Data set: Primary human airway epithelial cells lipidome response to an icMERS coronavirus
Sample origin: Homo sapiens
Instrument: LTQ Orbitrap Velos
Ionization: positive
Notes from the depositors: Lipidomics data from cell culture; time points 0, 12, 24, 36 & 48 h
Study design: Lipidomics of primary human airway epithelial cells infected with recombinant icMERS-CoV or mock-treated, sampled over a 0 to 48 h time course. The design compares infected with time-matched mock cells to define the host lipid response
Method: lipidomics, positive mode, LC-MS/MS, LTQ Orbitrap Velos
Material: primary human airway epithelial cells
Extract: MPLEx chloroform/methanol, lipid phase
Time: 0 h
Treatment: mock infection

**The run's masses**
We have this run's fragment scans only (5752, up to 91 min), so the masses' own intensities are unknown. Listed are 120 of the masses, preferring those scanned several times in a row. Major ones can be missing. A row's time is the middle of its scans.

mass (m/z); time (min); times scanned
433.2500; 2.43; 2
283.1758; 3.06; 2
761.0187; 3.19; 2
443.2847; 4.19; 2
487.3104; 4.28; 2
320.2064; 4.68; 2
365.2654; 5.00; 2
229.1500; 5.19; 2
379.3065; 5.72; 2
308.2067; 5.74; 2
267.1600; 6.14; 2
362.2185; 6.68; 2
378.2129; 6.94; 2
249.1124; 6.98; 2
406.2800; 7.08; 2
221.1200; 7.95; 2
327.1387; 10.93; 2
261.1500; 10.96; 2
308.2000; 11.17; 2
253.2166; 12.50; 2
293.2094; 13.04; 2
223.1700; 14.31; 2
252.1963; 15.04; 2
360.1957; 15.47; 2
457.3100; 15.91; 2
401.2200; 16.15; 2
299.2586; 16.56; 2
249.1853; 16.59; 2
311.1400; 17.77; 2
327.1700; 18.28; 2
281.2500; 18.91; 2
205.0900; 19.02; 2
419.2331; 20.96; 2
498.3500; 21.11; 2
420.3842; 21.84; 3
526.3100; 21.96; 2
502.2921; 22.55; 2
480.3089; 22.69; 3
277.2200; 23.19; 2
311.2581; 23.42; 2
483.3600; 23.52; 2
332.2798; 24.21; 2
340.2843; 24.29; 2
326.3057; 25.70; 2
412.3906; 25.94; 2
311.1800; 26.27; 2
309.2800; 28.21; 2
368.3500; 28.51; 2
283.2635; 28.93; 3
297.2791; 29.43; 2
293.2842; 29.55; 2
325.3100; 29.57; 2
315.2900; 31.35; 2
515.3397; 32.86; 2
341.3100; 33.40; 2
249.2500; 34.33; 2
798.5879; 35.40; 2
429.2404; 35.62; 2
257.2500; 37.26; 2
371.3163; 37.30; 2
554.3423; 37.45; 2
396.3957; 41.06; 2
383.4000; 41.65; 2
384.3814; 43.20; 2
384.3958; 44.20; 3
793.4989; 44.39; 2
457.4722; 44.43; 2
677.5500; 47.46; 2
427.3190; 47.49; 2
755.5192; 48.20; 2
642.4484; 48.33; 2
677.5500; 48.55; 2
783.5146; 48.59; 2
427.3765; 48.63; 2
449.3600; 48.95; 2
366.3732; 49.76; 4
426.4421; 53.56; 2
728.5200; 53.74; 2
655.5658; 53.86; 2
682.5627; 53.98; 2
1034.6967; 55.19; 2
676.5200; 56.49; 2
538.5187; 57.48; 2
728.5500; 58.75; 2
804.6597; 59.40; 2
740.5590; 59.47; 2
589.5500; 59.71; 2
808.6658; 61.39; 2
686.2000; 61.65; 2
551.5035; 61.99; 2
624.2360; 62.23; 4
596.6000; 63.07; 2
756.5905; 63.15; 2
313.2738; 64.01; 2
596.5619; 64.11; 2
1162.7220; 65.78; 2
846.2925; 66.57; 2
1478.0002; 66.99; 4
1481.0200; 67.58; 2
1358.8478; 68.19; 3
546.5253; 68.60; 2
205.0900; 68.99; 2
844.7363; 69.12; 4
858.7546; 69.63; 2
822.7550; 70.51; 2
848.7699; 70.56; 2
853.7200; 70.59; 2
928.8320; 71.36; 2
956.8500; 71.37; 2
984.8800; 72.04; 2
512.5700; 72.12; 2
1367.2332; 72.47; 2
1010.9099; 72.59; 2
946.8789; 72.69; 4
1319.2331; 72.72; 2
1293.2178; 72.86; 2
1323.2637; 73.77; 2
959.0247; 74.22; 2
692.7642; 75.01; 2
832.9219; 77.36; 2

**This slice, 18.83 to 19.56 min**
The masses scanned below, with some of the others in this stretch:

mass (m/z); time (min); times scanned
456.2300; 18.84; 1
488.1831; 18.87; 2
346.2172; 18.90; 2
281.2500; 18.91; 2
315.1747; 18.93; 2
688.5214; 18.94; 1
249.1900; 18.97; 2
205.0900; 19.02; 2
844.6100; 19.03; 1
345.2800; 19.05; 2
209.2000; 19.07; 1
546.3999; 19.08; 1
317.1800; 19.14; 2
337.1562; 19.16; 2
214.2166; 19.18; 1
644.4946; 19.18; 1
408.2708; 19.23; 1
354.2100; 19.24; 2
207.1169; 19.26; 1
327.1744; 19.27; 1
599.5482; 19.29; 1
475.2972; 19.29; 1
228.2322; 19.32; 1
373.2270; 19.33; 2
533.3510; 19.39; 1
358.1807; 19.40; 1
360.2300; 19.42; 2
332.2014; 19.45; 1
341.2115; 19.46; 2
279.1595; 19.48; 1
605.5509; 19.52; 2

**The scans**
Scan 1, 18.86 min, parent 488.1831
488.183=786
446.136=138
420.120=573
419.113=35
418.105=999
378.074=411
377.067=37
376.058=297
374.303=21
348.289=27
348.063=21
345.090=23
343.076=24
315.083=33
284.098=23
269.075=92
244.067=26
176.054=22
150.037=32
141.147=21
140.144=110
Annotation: Precursor loses C3H6 to 446.136, C5H8 to 420.120. Low-mass fragments fit 140.144 C9H18N+. No formula scored well. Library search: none.

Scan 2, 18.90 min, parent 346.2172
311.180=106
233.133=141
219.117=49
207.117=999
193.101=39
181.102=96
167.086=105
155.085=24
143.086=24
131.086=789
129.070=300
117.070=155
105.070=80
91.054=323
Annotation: Ion formula probably C24H28NO+. (p = 0.82).
Peak assignments: 91.054 = C7H7+ | 105.070 = C8H9+ | 117.070 = C9H9+ | 129.070 = C10H9+ | 131.086 = C10H11+ | 167.086 = C13H11+ | 181.102 = C14H13+ | 207.117 = C16H15+ | 219.117 = C17H15+ | 233.133 = C18H17+ | 311.180 = C24H23+ loss of H2O + NH3

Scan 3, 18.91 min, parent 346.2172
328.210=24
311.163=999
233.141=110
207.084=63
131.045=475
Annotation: Ion formula probably C24H28NO+. This scan alone may not settle the call. Some main peaks are unassigned, so the spectrum may be mixed.

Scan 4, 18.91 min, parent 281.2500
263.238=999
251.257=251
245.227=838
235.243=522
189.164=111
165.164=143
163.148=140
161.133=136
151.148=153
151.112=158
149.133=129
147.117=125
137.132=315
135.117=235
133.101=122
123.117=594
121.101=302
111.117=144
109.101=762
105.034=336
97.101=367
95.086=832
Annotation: No formula scored well. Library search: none.

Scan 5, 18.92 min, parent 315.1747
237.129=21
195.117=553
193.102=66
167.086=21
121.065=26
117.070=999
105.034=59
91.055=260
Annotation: Ion formula probably C23H23O+. (p = 0.50).
Peak assignments: 91.055 = C7H7+ | 105.034 = C7H5O+ | 117.070 = C9H9+ | 193.102 = C15H13+ | 195.117 = C15H15+

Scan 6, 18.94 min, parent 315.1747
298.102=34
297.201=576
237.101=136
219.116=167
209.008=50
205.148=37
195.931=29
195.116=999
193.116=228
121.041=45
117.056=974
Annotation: Ion formula probably C23H23O+. This scan alone may not settle the call. Some main peaks are unassigned, so the spectrum may be mixed.

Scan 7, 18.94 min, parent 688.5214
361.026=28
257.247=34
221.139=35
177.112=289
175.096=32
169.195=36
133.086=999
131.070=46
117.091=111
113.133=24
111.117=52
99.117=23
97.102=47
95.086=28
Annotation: [M+NH4]+ of C34H70O12; a weak lead is CCCCCCCCCCCCOCCOCCOCCOCCOCCOCCOCCOCCOCCOCCOCCO or something close to it. (p = 0.69). Class: Organooxygen compounds.
Peak assignments: 97.102 = C7H13+ | 111.117 = C8H15+ | 117.091 = C6H13O2+ | 131.070 = C6H11O3+ | 133.086 = C6H13O3+ | 177.112 = C8H17O4+

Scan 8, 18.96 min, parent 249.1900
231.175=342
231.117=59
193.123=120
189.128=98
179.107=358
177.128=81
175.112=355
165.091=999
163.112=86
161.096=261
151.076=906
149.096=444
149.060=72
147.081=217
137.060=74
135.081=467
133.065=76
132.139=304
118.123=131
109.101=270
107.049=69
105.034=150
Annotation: No formula scored well. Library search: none.

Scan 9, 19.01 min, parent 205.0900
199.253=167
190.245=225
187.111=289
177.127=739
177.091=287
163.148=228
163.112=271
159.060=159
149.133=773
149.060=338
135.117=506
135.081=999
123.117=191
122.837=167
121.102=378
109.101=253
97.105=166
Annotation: Low-mass fragments fit 123.117 C9H15+, 109.101 C8H13+. No formula scored well. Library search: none.

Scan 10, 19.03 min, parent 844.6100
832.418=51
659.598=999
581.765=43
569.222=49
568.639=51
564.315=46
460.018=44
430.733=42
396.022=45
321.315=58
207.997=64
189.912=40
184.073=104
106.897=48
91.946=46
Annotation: Level 3: PS 40:2 | C46H86NO10P | [M+H]+.
Peak assignments: 321.315 = C22H41O+ | 659.598 = C43H79O4+

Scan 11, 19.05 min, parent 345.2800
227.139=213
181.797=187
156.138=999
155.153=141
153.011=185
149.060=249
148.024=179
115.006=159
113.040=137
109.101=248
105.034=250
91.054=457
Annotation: Low-mass fragments fit 113.040 C9H5+, 109.101 C8H13+, 91.054 C7H7+. No formula scored well. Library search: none.

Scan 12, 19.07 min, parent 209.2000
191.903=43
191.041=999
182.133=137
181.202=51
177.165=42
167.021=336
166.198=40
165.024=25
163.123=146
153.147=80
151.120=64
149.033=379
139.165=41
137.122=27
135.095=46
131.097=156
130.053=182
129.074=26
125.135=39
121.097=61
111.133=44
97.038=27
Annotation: No formula scored well. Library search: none.

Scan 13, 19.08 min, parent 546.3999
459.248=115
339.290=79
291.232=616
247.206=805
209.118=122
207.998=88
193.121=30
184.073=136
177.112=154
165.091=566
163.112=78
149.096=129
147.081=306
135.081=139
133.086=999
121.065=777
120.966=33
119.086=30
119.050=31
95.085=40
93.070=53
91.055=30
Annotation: Ion C29H56NO8+, likely [M+NH4]+ of C29H52O8; structure open. (p = 0.84).
Peak assignments: 93.070 = C7H9+ | 121.065 = C8H9O+ | 135.081 = C9H11O+ | 147.081 = C10H11O+ | 149.096 = C10H13O+ | 163.112 = C11H15O+ | 165.091 = C10H13O2+ | 209.118 = C12H17O3+ | 247.206 = C17H27O+ | 291.232 = C19H31O2+ | 339.290 = C21H39O3+
Chance of each structure for C29H52O8 [M+NH4]+: CCCCCCCCCc1ccc(OCCOCCOCCOCCOCCOCCOCCO)cc1 0.19 | CCCCCCC(C)(C)c1ccc(OCCOCCOCCOCCOCCOCCOCCO)cc1 0.07 | something else 0.74

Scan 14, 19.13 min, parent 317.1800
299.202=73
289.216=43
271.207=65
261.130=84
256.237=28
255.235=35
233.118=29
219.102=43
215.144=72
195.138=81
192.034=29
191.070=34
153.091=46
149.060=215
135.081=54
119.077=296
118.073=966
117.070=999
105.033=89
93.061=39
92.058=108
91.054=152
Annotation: Low-mass fragments fit 117.070 C9H9+, 91.054 C7H7+. No formula scored well. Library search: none.

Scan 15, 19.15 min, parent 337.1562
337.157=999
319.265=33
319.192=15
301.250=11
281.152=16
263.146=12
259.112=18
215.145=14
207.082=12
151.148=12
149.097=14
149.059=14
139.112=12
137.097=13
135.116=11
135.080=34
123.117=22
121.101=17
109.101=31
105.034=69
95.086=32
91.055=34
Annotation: Low-mass fragments fit 151.148 C11H19+, 149.097 C10H13O+, 137.097 C9H13O+, 135.116 C10H15+, 123.117 C9H15+, 121.101 C9H13+, 109.101 C8H13+, 95.086 C7H11+, 91.055 C7H7+. No formula scored well. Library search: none.

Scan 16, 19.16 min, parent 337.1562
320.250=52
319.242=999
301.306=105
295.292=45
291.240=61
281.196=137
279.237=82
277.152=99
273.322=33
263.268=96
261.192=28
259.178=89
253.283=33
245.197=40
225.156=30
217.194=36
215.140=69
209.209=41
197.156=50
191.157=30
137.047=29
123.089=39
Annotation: Ion formula probably C23H22NaO+. Another ion of the same compound would help confirm this.

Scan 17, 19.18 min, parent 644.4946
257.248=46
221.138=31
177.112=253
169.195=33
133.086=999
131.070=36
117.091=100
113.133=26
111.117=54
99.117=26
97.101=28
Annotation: [M+NH4]+ of C32H66O11; a weak lead is CCCCCCCCCCCCOCCOCCOCCOCCOCCOCCOCCOCCOCCOCCO or something close to it. (p = 0.70). Class: Organooxygen compounds.
Peak assignments: 111.117 = C8H15+ | 117.091 = C6H13O2+ | 133.086 = C6H13O3+ | 177.112 = C8H17O4+ | 257.248 = C16H33O2+

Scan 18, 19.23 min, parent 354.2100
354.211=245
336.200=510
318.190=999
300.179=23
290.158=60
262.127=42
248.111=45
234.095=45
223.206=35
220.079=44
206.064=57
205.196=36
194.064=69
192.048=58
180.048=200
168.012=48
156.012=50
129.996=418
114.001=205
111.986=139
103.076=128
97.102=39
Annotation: Ion C19H32NO3S+, likely [M+H]+ of C19H31NO3S; structure open. (p = 0.96).
Peak assignments: 103.076 = C5H11O2+ | 111.986 = C4H2NOS+ | 114.001 = C4H4NOS+ | 129.996 = C4H4NO2S+ | 156.012 = C6H6NO2S+ | 168.012 = C7H6NO2S+ | 180.048 = C9H10NOS+ | 192.048 = C10H10NOS+ | 194.064 = C10H12NOS+ | 290.158 = C17H24NOS+ | 318.190 = C19H28NOS+ loss of 2 H2O | 336.200 = C19H30NO2S+ loss of H2O | 354.211 = precursor
Chance of each structure for C19H31NO3S [M+H]+: 2-pentadecanoyl-1,3-thiazole-4-carboxylic acid, CCCCCCCCCCCCCCC(=O)c1nc(C(=O)O)cs1 0.21 | O=C(O)CCCCCCCCCCCCCCC(=O)c1nccs1 (in silico) 0.04 | something else 0.75

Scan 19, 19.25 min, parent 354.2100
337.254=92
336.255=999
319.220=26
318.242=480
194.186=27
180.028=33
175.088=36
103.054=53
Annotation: The ion is C19H32NO3S+. This scan alone may not settle the call. Some main peaks are unassigned, so the spectrum may be mixed.

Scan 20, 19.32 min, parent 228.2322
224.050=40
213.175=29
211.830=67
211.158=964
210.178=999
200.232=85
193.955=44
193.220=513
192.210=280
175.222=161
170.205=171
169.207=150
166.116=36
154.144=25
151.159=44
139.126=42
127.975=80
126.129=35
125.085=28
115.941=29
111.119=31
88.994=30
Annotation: Ion formula probably C14H30NO+. Some main peaks are unassigned, so the spectrum may be mixed.

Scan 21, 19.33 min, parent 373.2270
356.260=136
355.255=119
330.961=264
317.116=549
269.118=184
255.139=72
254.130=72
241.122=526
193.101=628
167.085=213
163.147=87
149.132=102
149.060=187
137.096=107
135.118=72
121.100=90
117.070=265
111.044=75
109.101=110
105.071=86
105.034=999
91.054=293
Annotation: Low-mass fragments fit 135.118 C10H15+, 121.100 C9H13+, 117.070 C9H9+, 109.101 C8H13+, 105.071 C8H9+, 91.054 C7H7+. No formula scored well. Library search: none.

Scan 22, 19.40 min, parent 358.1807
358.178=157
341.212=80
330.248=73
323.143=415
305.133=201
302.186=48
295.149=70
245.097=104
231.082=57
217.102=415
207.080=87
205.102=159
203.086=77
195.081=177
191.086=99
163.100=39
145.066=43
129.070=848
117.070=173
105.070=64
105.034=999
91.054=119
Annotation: Ion formula probably C24H24NO2+. (p = 0.76).
Peak assignments: 91.054 = C7H7+ | 105.034 = C7H5O+ | 105.070 = C8H9+ | 117.070 = C9H9+ | 129.070 = C10H9+ | 145.066 = C10H9O+ | 191.086 = C15H11+ | 195.081 = C14H11O+ | 203.086 = C16H11+ | 205.102 = C16H13+ | 207.080 = C15H11O+ | 217.102 = C17H13+ | 245.097 = C18H13O+ | 295.149 = C23H19+ loss of CH5NO2 | 305.133 = C24H17+ loss of 2 H2O + NH3 | 323.143 = C24H19O+ loss of H2O + NH3 | 358.178 = precursor

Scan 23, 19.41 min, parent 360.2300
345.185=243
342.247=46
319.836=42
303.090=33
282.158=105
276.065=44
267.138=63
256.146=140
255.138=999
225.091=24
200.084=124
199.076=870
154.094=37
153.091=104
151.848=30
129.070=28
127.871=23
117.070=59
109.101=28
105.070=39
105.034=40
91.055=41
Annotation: Low-mass fragments fit 117.070 C9H9+. Candidate ion formulas, none certain: C18H35NO4P+ 0.08. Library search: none.

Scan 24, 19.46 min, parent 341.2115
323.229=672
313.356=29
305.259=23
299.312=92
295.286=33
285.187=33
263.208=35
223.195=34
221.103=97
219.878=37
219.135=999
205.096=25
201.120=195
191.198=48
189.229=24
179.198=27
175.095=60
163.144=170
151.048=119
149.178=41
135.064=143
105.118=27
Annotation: The ion is C22H29O3+. This scan alone may not settle the call. Some main peaks are unassigned, so the spectrum may be mixed.

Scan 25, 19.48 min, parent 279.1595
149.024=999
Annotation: Ion C16H23O4+, likely [M+H]+ of C16H22O4; structure open. (p = 0.99). Class: Benzene and substituted derivatives.
Peak assignments: 149.024 = C8H5O3+

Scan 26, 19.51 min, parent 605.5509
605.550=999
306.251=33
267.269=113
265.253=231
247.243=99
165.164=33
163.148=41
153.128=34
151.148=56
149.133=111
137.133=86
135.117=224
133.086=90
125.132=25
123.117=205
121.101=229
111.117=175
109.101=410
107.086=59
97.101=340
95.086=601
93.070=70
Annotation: The ion is C39H73O4+. (p = 0.96). Class: Glycerolipids.
Peak assignments: 93.070 = C7H9+ | 95.086 = C7H11+ | 97.101 = C7H13+ | 107.086 = C8H11+ | 109.101 = C8H13+ | 111.117 = C8H15+ | 121.101 = C9H13+ | 123.117 = C9H15+ | 125.132 = C9H17+ | 135.117 = C10H15+ | 137.133 = C10H17+ | 149.133 = C11H17+ | 151.148 = C11H19+ | 153.128 = C10H17O+ | 163.148 = C12H19+ | 165.164 = C12H21+ | 247.243 = C18H31+ | 265.253 = C18H33O+ | 267.269 = C18H35O+ | 605.550 = precursor

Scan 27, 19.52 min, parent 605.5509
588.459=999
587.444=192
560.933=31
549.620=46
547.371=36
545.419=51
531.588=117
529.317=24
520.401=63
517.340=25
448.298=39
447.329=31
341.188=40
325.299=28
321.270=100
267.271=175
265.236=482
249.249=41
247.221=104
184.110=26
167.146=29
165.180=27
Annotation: The ion is C39H73O4+. This scan alone may not settle the call.

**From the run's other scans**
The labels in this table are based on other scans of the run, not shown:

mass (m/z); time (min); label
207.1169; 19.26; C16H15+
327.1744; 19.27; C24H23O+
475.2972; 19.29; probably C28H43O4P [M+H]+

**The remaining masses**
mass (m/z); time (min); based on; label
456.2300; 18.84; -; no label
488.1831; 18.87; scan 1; no label
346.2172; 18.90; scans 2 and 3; tentatively C24H28NO+
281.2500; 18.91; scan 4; no label
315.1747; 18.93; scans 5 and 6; tentatively C23H23O+
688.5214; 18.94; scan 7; tentatively CCCCCCCCCCCCOCCOCCOCCOCCOCCOCCOCCOCCOCCOCCOCCO or an isomer, C34H70O12 [M+NH4]+, usually a lab contaminant
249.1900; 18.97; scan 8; no label
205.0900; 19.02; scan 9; no label
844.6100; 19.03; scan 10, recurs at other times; PS 40:2, C46H86NO10P [M+H]+ (perhaps background, or a peak's tail)
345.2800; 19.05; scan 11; no label
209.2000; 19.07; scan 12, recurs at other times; no label (perhaps background, or a peak's tail)
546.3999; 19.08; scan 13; probably C29H52O8 [M+NH4]+
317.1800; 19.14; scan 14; no label
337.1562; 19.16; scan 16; tentatively C23H22NaO+
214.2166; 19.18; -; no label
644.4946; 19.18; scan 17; tentatively CCCCCCCCCCCCOCCOCCOCCOCCOCCOCCOCCOCCOCCOCCO or an isomer, C32H66O11 [M+NH4]+, usually a lab contaminant
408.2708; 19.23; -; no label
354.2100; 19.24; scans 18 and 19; probably C19H31NO3S [M+H]+
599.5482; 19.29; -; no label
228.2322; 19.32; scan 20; tentatively C14H30NO+ (the spectrum may be mixed)
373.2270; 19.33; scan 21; no label
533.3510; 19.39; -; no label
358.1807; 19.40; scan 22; tentatively C24H24NO2+
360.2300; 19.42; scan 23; no label
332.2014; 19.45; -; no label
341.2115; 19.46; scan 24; probably C22H29O3+ (the spectrum may be mixed)
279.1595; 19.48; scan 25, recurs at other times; probably C16H22O4 [M+H]+ (perhaps background, or a peak's tail)
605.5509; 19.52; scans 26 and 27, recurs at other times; C39H73O4+ (perhaps background, or a peak's tail)